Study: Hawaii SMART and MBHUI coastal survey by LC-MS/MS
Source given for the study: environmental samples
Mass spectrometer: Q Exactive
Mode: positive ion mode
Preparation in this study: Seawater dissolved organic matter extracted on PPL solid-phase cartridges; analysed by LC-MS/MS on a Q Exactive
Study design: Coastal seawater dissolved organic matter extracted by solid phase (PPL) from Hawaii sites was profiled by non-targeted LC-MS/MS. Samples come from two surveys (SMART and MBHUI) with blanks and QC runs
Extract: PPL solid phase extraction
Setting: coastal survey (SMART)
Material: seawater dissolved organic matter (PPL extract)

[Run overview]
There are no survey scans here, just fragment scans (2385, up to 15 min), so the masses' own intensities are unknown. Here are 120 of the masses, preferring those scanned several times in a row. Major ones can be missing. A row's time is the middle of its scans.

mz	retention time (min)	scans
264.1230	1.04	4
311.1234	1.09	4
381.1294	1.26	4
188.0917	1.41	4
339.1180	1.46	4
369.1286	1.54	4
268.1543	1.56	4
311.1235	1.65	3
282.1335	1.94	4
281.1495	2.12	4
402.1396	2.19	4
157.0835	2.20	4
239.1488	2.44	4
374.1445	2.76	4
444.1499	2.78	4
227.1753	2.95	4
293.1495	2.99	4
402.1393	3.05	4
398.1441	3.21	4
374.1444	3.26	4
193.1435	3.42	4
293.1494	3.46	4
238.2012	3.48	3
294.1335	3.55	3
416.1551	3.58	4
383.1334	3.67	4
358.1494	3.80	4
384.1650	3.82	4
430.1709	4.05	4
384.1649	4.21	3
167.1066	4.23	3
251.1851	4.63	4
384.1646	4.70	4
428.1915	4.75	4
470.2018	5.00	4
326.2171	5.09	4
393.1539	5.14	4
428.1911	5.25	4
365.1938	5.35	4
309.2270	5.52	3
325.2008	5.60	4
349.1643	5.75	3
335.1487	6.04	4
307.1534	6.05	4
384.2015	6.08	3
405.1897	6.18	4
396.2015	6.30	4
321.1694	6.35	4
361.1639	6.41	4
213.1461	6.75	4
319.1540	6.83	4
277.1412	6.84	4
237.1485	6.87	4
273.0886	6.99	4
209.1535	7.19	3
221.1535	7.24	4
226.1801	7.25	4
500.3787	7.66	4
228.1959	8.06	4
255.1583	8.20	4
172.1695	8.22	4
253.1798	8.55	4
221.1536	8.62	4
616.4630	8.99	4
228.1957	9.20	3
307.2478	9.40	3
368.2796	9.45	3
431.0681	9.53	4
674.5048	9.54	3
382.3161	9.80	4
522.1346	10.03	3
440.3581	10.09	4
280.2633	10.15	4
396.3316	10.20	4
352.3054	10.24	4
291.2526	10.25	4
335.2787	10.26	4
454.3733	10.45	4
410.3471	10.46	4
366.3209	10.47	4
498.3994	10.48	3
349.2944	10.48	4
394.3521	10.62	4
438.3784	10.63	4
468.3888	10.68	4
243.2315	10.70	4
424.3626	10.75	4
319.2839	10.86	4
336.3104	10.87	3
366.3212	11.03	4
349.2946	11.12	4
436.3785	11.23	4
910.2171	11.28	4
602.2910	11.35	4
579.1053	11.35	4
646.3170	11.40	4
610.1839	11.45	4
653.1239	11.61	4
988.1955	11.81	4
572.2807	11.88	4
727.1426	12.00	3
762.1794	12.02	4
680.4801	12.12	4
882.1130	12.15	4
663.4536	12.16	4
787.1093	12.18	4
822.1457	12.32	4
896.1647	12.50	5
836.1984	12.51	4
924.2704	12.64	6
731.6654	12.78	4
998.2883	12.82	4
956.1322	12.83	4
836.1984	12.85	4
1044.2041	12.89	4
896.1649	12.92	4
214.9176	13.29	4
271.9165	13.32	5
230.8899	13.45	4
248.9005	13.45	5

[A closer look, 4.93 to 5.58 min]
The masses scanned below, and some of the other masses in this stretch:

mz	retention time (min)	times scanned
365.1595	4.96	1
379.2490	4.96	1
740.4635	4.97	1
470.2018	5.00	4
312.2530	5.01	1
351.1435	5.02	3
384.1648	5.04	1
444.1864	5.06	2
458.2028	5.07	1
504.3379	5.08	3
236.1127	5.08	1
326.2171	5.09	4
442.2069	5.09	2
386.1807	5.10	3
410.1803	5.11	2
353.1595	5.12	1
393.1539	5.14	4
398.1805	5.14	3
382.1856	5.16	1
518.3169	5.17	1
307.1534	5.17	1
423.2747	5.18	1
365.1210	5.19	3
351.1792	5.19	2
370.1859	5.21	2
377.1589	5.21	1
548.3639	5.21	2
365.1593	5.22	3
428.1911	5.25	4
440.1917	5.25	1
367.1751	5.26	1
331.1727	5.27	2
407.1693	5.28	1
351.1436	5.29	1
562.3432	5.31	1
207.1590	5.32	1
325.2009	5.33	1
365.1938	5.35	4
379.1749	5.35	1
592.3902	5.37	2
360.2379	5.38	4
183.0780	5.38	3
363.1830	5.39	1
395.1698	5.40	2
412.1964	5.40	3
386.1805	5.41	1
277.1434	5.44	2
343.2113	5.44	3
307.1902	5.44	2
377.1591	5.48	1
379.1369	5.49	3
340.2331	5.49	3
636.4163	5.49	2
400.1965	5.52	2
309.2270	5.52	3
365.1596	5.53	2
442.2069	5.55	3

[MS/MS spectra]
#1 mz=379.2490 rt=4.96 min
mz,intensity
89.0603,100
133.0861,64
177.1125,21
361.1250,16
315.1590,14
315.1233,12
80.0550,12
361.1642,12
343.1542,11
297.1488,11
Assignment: Ion formula probably C22H35O5+.

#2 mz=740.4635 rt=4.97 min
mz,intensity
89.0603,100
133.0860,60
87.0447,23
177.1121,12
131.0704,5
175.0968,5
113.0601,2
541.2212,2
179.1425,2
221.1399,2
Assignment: [M+NH4]+ of C32H66O17, probably HO-PEG16-OH, OCCOCCOCCOCCOCCOCCOCCOCCOCCOCCOCCOCCOCCOCCOCCOCCO. Class: Organooxygen compounds.
Structure candidates for C32H66O17 [M+NH4]+, most likely first:
HO-PEG16-OH, OCCOCCOCCOCCOCCOCCOCCOCCOCCOCCOCCOCCOCCOCCOCCOCCO (0.83)
none of these (0.17)
Peaks:
87.0447 = C4H7O2+
89.0603 = C4H9O2+ (*CCOCCO)
131.0704 = C6H11O3+
133.0860 = C6H13O3+ (*CCOCCOCCO)
175.0968 = C8H15O4+
177.1121 = C8H17O4+ (*CCOCCOCCOCCO)

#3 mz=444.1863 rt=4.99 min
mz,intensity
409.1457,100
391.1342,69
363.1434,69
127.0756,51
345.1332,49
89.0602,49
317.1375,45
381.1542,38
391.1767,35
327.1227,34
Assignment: Ion C20H30NO10+, likely [M+NH4]+ of C20H26O10; structure open.
Peaks:
89.0602 = C4H9O2+
127.0756 = C7H11O2+
327.1227 = C19H19O5+
345.1332 = C19H21O6+

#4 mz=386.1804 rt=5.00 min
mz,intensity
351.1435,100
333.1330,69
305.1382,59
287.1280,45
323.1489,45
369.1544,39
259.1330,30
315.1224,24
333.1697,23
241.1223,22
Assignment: Ion C18H28NO8+, likely [M+NH4]+ of C18H24O8; structure open.

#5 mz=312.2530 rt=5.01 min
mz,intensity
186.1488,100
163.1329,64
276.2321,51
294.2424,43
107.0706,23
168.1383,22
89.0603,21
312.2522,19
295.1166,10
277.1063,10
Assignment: Ion C18H34NO3+, likely [M+H]+ of C18H33NO3; structure open.
Peaks:
107.0706 = C4H11O3+
163.1329 = C8H19O3+
168.1383 = C10H18NO+
186.1488 = C10H20NO2+
276.2321 = C18H30NO+
312.2522 = C18H34NO3+ (precursor)

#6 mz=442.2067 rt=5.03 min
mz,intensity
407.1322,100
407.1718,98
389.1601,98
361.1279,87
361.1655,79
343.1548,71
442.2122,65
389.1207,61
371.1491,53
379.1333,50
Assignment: Neutral losses: H2O + NH3 to 407.1718.

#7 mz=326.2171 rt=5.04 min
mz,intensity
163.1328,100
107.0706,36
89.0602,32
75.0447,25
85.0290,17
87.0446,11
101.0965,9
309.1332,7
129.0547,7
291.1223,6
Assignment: Ion C14H32NO7+, likely [M+NH4]+ of C14H28O7; structure open. Class: Organooxygen compounds.
Structure candidates for C14H28O7 [M+NH4]+, most likely first:
CCCCOCCOCCOC1OC(C)C(O)C(O)C1O (in silico) (0.14)
CC(C)COCCOCCOC1OC(C)C(O)C(O)C1O (0.05)
none of these (0.81)
Peaks:
75.0447 = C3H7O2+
85.0290 = C4H5O2+
87.0446 = C4H7O2+
89.0602 = C4H9O2+
101.0965 = C6H13O+
107.0706 = C4H11O3+
129.0547 = C6H9O3+
163.1328 = C8H19O3+

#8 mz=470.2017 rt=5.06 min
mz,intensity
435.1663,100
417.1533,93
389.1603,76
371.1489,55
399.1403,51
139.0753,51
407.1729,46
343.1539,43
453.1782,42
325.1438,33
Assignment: Ion C22H32NO10+, likely [M+NH4]+ of C22H28O10; structure open.
Peaks:
139.0753 = C8H11O2+
325.1438 = C20H21O4+
343.1539 = C20H23O5+
371.1489 = C21H23O6+
389.1603 = C21H25O7+
407.1729 = C21H27O8+
435.1663 = C22H27O9+
453.1782 = C22H29O10+

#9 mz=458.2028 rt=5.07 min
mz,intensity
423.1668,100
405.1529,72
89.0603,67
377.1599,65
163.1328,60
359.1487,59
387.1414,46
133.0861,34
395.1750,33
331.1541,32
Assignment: Ion C21H32NO10+, likely [M+NH4]+ of C21H28O10; structure open.
Peaks:
89.0603 = C4H9O2+
133.0861 = C6H13O3+
163.1328 = C8H19O3+
331.1541 = C19H23O5+
377.1599 = C20H25O7+
423.1668 = C21H27O9+

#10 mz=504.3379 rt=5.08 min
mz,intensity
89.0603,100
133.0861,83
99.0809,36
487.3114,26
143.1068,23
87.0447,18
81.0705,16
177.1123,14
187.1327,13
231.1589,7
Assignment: Ion C22H50NO11+, likely [M+NH4]+ of C22H46O11; structure open. Class: Organooxygen compounds.
Peaks:
81.0705 = C6H9+
87.0447 = C4H7O2+
89.0603 = C4H9O2+
99.0809 = C6H11O+
133.0861 = C6H13O3+
143.1068 = C8H15O2+
177.1123 = C8H17O4+
187.1327 = C10H19O3+
231.1589 = C12H23O4+
487.3114 = C22H47O11+

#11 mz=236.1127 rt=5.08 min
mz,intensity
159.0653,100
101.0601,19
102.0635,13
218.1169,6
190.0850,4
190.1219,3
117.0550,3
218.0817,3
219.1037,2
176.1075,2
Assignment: [M+NH4]+ of C9H14O6, probably triacetin, CC(=O)OCC(COC(C)=O)OC(C)=O.
Structure candidates for C9H14O6 [M+NH4]+, most likely first:
triacetin, CC(=O)OCC(COC(C)=O)OC(C)=O (0.71)
1,1-diacetyloxypropan-2-yl acetate, CC(=O)OC(C)C(OC(C)=O)OC(C)=O (0.06)
none of these (0.23)
Peaks:
101.0601 = C5H9O2+
159.0653 = C7H11O4+

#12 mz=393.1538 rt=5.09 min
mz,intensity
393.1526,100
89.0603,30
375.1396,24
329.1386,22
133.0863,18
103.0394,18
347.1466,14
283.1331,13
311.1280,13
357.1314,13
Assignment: Neutral losses: CH2O2 + H2O to 329.1386. Small ions: 133.0863 C6H13O3+, 103.0394 C4H7O3+, 89.0603 C4H9O2+. Often a marker: 133.0863 (polyethylene glycol unit), 89.0603 (polyethylene glycol unit); isomers are possible.

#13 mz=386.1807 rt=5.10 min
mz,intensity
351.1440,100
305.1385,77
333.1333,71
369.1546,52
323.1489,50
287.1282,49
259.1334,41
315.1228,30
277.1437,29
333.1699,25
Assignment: Ion C18H28NO8+, likely [M+NH4]+ of C18H24O8; structure open.
Peaks:
259.1334 = C16H19O3+
277.1437 = C16H21O4+
287.1282 = C17H19O4+
305.1385 = C17H21O5+
315.1228 = C18H19O5+
323.1489 = C17H23O6+
333.1333 = C18H21O6+
351.1440 = C18H23O7+
369.1546 = C18H25O8+

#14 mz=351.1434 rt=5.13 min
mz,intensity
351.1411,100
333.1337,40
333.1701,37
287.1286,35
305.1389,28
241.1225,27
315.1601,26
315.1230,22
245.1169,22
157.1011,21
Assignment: Elutes with scan 4, and together they fit one molecule, C18H24O8, as [M+NH4]+ there and [M+H-H2O]+ here. So this ion is probably C18H23O7+.
Peaks:
157.1011 = C12H13+
241.1225 = C16H17O2+
287.1286 = C17H19O4+
305.1389 = C17H21O5+
315.1230 = C18H19O5+
333.1337 = C18H21O6+
351.1411 = C18H23O7+ (precursor)

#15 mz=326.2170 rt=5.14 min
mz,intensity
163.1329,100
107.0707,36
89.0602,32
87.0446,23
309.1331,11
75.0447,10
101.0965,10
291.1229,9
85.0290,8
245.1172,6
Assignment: Ion C14H32NO7+, likely [M+NH4]+ of C14H28O7; structure open. Class: Organooxygen compounds.
Structure candidates for C14H28O7 [M+NH4]+, most likely first:
CCCCOCCOCCOC1OC(C)C(O)C(O)C1O (in silico) (0.14)
CC(C)COCCOCCOC1OC(C)C(O)C(O)C1O (0.05)
none of these (0.81)
Peaks:
75.0447 = C3H7O2+
85.0290 = C4H5O2+
87.0446 = C4H7O2+
89.0602 = C4H9O2+
101.0965 = C6H13O+
107.0707 = C4H11O3+
163.1329 = C8H19O3+

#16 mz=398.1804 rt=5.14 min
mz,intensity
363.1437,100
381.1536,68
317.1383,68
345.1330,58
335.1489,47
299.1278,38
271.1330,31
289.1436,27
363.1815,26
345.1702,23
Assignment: Ion C19H28NO8+, likely [M+NH4]+ of C19H24O8; structure open.
Peaks:
271.1330 = C17H19O3+
289.1436 = C17H21O4+
299.1278 = C18H19O4+
317.1383 = C18H21O5+
335.1489 = C18H23O6+
363.1437 = C19H23O7+

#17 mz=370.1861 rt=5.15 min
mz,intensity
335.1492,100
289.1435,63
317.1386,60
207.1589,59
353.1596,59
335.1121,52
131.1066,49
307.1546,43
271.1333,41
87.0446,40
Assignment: Ion C18H28NO7+, likely [M+NH4]+ of C18H24O7; structure open.
Peaks:
87.0446 = C4H7O2+
131.1066 = C7H15O2+
207.1589 = C10H23O4+
271.1333 = C17H19O3+
289.1435 = C17H21O4+
307.1546 = C17H23O5+
317.1386 = C18H21O5+
335.1492 = C18H23O6+
353.1596 = C18H25O7+

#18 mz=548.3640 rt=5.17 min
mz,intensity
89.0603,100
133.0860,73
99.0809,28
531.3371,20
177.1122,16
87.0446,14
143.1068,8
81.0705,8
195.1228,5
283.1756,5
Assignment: Ion C24H54NO12+, likely [M+NH4]+ of C24H50O12; structure open. Class: Organooxygen compounds.
Peaks:
81.0705 = C6H9+
87.0446 = C4H7O2+
89.0603 = C4H9O2+
99.0809 = C6H11O+
133.0860 = C6H13O3+
143.1068 = C8H15O2+
177.1122 = C8H17O4+
195.1228 = C8H19O5+
283.1756 = C12H27O7+

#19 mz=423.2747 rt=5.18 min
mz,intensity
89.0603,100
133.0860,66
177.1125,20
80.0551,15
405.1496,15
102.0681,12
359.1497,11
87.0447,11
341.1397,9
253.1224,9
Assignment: Ion formula probably C24H39O6+. The call may need more than this one scan.
Peaks:
87.0447 = C4H7O2+

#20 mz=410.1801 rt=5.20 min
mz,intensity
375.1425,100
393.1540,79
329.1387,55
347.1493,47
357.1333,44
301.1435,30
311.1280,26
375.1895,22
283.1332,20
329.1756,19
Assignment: Ion C20H28NO8+, likely [M+NH4]+ of C20H24O8; structure open.
Peaks:
283.1332 = C18H19O3+
301.1435 = C18H21O4+
311.1280 = C19H19O4+
329.1387 = C19H21O5+
347.1493 = C19H23O6+
357.1333 = C20H21O6+

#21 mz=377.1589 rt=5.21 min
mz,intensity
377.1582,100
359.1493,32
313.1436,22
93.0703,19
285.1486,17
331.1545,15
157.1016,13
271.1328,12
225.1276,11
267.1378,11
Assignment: Neutral losses: H2O to 359.1493, CH2O2 to 331.1545, CH2O2 + H2O to 313.1436. Small ions: 157.1016 C12H13+, 93.0703 C7H9+.

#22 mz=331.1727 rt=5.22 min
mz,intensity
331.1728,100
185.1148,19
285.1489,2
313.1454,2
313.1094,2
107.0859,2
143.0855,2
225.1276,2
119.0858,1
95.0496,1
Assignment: Ion C14H28NaO7+, likely [M+Na]+ of C14H28O7; structure open. This ion alone may not settle the call.
Peaks:
95.0496 = C6H7O+
107.0859 = C8H11+
119.0858 = C9H11+
143.0855 = C11H11+
185.1148 = C8H18NaO3+
331.1728 = C14H28NaO7+ (precursor)

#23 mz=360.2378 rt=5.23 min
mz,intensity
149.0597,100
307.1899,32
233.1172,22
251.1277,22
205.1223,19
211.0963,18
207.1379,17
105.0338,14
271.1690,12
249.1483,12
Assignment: Ion C18H34NO6+, likely [M+NH4]+ of C18H30O6; structure open.

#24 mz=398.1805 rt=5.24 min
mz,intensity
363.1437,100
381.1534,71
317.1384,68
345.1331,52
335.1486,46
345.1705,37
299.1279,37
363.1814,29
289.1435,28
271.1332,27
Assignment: Ion C19H28NO8+, likely [M+NH4]+ of C19H24O8; structure open.
Peaks:
271.1332 = C17H19O3+
289.1435 = C17H21O4+
299.1279 = C18H19O4+
317.1384 = C18H21O5+
363.1437 = C19H23O7+

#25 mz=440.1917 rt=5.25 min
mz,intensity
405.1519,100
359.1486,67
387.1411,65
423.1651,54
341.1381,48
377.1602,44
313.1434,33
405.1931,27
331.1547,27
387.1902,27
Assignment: Composition C21H30NO9+; not identified further.

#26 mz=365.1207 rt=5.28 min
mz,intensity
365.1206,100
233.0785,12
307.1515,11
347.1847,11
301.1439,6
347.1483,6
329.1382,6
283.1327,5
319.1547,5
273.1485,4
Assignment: Reads as calcium adduct ion (CaC16H25N2O3S+).

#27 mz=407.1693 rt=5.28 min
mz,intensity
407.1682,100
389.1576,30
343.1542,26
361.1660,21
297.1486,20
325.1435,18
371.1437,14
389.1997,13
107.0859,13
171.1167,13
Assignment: Ion C21H27O8+, likely [M+H]+ of C21H26O8; structure open.
Peaks:
107.0859 = C8H11+
171.1167 = C13H15+
297.1486 = C19H21O3+
325.1435 = C20H21O4+
343.1542 = C20H23O5+
361.1660 = C20H25O6+
407.1682 = C21H27O8+ (precursor)

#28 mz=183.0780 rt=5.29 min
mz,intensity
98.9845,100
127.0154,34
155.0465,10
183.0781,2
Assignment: C6H15O4P, seen as [M+H]+; assigned to Triethyl phosphate, CCOP(=O)(OCC)OCC. Class: Organic phosphoric acids and derivatives.
Structure candidates for C6H15O4P [M+H]+, most likely first:
Triethyl phosphate, CCOP(=O)(OCC)OCC (0.98)
none of these (0.02)
Peaks:
98.9845 = H4O4P+
127.0154 = C2H8O4P+
155.0465 = C4H12O4P+
183.0781 = C6H16O4P+ (precursor)

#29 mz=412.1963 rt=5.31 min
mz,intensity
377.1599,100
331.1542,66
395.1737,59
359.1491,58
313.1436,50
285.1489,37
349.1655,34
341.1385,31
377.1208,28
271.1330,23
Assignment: Ion C20H30NO8+, likely [M+NH4]+ of C20H26O8; structure open.
Peaks:
271.1330 = C17H19O3+
285.1489 = C18H21O3+
313.1436 = C19H21O4+
331.1542 = C19H23O5+
341.1385 = C20H21O5+
349.1655 = C19H25O6+
359.1491 = C20H23O6+
377.1599 = C20H25O7+

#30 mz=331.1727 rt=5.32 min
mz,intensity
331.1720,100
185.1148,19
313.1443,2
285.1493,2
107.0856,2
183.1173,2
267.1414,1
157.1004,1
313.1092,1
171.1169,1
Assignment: Ion C14H28NaO7+, likely [M+Na]+ of C14H28O7; structure open. This ion alone may not settle the call.
Peaks:
107.0856 = C8H11+
171.1169 = C13H15+
185.1148 = C8H18NaO3+
331.1720 = C14H28NaO7+ (precursor)

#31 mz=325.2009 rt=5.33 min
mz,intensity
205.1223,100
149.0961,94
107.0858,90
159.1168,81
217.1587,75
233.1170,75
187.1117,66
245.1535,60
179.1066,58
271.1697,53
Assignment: Elutes with scan 23, and together they fit one molecule, C18H30O6, as [M+NH4]+ there and [M+H-H2O]+ here. The ion is then C18H29O5+.
Peaks:
107.0858 = C8H11+
149.0961 = C10H13O+
159.1168 = C12H15+
179.1066 = C11H15O2+
205.1223 = C13H17O2+
217.1587 = C15H21O+
245.1535 = C16H21O2+
271.1697 = C18H23O2+

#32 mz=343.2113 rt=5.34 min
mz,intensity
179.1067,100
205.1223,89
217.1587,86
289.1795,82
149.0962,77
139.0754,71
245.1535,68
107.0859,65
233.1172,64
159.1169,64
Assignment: Elutes with scan 23, and the two masses fit one molecule, C18H30O6, as [M+NH4]+ there and [M+H]+ here. So this ion is probably C18H31O6+.
Peaks:
107.0859 = C8H11+
139.0754 = C8H11O2+
149.0962 = C10H13O+
159.1169 = C12H15+
179.1067 = C11H15O2+
217.1587 = C15H21O+
245.1535 = C16H21O2+

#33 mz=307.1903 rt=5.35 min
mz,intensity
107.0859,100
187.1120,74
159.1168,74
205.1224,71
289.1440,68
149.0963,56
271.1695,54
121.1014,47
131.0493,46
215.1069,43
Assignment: Comes out with scan 23, and the two masses fit one molecule, C18H30O6, as [M+NH4]+ there and [M+H-2H2O]+ here. That would make the ion C18H27O4+.
Peaks:
107.0859 = C8H11+
121.1014 = C9H13+
131.0493 = C9H7O+
149.0963 = C10H13O+
159.1168 = C12H15+
187.1120 = C13H15O+
205.1224 = C13H17O2+
271.1695 = C18H23O2+

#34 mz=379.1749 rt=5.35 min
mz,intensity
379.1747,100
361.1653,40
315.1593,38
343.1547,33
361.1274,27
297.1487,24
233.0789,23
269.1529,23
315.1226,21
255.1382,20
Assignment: Composition C20H27O7+; not identified further.
Peaks:
255.1382 = C17H19O2+
297.1487 = C19H21O3+
315.1593 = C19H23O4+
343.1547 = C20H23O5+
361.1653 = C20H25O6+
379.1747 = C20H27O7+ (precursor)

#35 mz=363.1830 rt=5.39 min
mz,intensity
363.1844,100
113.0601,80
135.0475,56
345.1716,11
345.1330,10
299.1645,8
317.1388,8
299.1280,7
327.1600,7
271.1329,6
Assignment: Candidate ion formulas, none certain: C17H31O6S+ 0.23. Small ions: 113.0601 C6H9O2+.

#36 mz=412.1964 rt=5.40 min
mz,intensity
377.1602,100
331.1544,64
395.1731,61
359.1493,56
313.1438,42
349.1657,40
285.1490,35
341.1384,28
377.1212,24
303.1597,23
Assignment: Ion C20H30NO8+, likely [M+NH4]+ of C20H26O8; structure open.
Peaks:
285.1490 = C18H21O3+
303.1597 = C18H23O4+
313.1438 = C19H21O4+
331.1544 = C19H23O5+
341.1384 = C20H21O5+
349.1657 = C19H25O6+
359.1493 = C20H23O6+
377.1602 = C20H25O7+

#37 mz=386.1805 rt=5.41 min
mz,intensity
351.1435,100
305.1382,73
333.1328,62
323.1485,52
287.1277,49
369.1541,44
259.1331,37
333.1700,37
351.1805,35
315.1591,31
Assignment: Ion C18H28NO8+, likely [M+NH4]+ of C18H24O8; structure open.

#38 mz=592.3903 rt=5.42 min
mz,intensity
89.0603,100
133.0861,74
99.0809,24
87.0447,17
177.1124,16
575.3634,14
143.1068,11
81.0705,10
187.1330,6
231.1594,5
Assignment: Level 3: related to the [M+NH4]+ ion of dodecaethylene glycol, OCCOCCOCCOCCOCCOCCOCCOCCOCCOCCOCCOCCO, with +C2H4 (+28.0313 Da). (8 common, 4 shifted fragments) Formula C26H54O13, [M+NH4]+. The scaffold is a hypothesis.
Peaks:
87.0447 = C4H7O2+
89.0603 = C4H9O2+
133.0861 = C6H13O3+
177.1124 = C8H17O4+

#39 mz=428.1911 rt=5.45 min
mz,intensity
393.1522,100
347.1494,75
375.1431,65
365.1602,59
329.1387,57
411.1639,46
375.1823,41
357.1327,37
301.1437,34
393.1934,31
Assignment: Ion C20H30NO9+, likely [M+NH4]+ of C20H26O9; structure open.
Peaks:
301.1437 = C18H21O4+
329.1387 = C19H21O5+
347.1494 = C19H23O6+
365.1602 = C19H25O7+

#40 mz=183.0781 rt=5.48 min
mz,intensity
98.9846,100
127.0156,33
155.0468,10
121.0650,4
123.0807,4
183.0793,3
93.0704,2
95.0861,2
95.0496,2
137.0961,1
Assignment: C6H15O4P, seen as [M+H]+; assigned to Triethyl phosphate, CCOP(=O)(OCC)OCC. Class: Organic phosphoric acids and derivatives.
Structure candidates for C6H15O4P [M+H]+, most likely first:
Triethyl phosphate, CCOP(=O)(OCC)OCC (0.98)
none of these (0.02)
Peaks:
98.9846 = H4O4P+
127.0156 = C2H8O4P+
155.0468 = C4H12O4P+
183.0793 = C6H16O4P+ (precursor)

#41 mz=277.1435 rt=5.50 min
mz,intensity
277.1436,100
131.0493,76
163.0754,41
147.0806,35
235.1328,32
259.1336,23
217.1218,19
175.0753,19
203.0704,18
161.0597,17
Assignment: Composition C16H21O4+; not identified further.
Peaks:
131.0493 = C9H7O+
147.0806 = C10H11O+
161.0597 = C10H9O2+
163.0754 = C10H11O2+
175.0753 = C11H11O2+
203.0704 = C12H11O3+
235.1328 = C14H19O3+
259.1336 = C16H19O3+
277.1436 = C16H21O4+ (precursor)

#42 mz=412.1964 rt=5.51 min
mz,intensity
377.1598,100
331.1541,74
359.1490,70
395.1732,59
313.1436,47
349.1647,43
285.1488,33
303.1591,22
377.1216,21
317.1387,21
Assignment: Ion C20H30NO8+, likely [M+NH4]+ of C20H26O8; structure open.
Peaks:
285.1488 = C18H21O3+
303.1591 = C18H23O4+
313.1436 = C19H21O4+
317.1387 = C18H21O5+
331.1541 = C19H23O5+
349.1647 = C19H25O6+
359.1490 = C20H23O6+
377.1598 = C20H25O7+

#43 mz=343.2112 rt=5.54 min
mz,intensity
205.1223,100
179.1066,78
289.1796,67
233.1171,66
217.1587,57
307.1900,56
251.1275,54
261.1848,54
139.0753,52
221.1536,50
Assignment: This mass peaks at the same time as that of scan 23, and the two masses fit one molecule, C18H30O6, as [M+NH4]+ there and [M+H]+ here. That would make the ion C18H31O6+.
Peaks:
139.0753 = C8H11O2+
179.1066 = C11H15O2+
217.1587 = C15H21O+
221.1536 = C14H21O2+
261.1848 = C17H25O2+

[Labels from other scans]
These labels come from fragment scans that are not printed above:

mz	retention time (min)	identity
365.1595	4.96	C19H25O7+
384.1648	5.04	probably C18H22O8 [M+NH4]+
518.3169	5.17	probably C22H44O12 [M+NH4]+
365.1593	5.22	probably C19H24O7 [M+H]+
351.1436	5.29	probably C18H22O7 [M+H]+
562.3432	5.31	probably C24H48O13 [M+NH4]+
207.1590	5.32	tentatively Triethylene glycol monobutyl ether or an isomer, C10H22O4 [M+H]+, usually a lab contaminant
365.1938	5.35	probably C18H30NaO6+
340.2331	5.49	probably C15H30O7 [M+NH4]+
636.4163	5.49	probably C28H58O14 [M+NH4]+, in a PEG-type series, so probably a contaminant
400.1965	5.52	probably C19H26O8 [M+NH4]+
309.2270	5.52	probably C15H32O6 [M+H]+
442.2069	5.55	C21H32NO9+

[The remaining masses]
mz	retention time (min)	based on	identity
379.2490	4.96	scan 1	tentatively C22H35O5+
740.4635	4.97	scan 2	likely HO-PEG16-OH, C32H66O17 [M+NH4]+, usually a lab contaminant
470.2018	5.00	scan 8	probably C22H28O10 [M+NH4]+
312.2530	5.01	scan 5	probably C18H33NO3 [M+H]+
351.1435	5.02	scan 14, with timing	probably [M+H-H2O]+ of the molecule that gives 386.1807 (C18H24O8)
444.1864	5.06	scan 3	probably C20H26O10 [M+NH4]+
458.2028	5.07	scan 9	probably C21H28O10 [M+NH4]+
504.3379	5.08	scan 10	probably C22H46O11 [M+NH4]+, in a PEG-type series, so probably a contaminant
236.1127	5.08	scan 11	likely triacetin, C9H14O6 [M+NH4]+
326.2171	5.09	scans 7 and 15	probably C14H28O7 [M+NH4]+
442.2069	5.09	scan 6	unassigned
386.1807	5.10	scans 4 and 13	probably C18H24O8 [M+NH4]+
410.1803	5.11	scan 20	probably C20H24O8 [M+NH4]+
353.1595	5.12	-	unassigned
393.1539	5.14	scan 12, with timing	probably [M+H]+ of the molecule that gives 410.1803 (C20H24O8)
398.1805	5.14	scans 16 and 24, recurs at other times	probably C19H24O8 [M+NH4]+ (perhaps background, or a peak's tail)
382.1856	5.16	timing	probably [M+NH4]+ of the molecule that gives 365.1593 (C19H24O7)
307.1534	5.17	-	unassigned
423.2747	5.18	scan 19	tentatively C24H39O6+
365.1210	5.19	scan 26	probably a calcium adduct ion
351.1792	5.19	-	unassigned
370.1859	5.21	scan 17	probably C18H24O7 [M+NH4]+
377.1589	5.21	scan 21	unassigned
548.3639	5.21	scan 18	probably C24H50O12 [M+NH4]+, in a PEG-type series, so probably a contaminant
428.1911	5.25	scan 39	probably C20H26O9 [M+NH4]+
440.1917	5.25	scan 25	probably C21H30NO9+
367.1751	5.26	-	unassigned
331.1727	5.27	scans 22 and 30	probably C14H28O7 [M+Na]+
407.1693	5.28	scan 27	probably C21H26O8 [M+H]+
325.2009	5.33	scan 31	C18H29O5+
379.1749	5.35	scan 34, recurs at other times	C20H27O7+ (perhaps background, or a peak's tail)
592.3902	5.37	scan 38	probably C26H54O13 [M+NH4]+, in a PEG-type series, so probably a contaminant
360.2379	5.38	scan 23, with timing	probably [M+NH4]+ of the molecule that gives 343.2113 (C18H30O6)
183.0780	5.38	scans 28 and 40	Triethyl phosphate, C6H15O4P [M+H]+, usually a lab contaminant
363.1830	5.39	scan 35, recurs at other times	unassigned (perhaps background, or a peak's tail)
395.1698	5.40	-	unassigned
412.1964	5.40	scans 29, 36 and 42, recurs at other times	probably C20H26O8 [M+NH4]+ (perhaps background, or a peak's tail)
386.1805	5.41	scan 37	probably C18H24O8 [M+NH4]+
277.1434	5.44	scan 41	C16H21O4+
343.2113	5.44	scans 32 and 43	probably C18H30O6 [M+H]+
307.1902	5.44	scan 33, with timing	probably [M+H-2H2O]+ of the molecule that gives 343.2113 (C18H30O6)
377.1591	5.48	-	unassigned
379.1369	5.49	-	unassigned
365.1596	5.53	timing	probably [M+H-H2O]+ of the molecule that gives 400.1965 (C19H26O8)

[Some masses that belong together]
- At 5.10 min, 2 masses probably come from one molecule, C18H24O8: 386.1807 [M+NH4]+ and 351.1435 [M+H-H2O]+.
- At 5.11 min, 2 masses probably come from one molecule, C20H24O8: 410.1803 [M+NH4]+ and 393.1539 [M+H]+.
- At 5.22 min, 2 masses probably come from one molecule, C19H24O7: 365.1593 [M+H]+ and 382.1856 [M+NH4]+.
- At 5.44 min, 3 masses probably come from one molecule, C18H30O6: 343.2113 [M+H]+, 360.2379 [M+NH4]+ and 307.1902 [M+H-2H2O]+.
- At 5.52 min, 2 masses probably come from one molecule, C19H26O8: 400.1965 [M+NH4]+ and 365.1596 [M+H-H2O]+.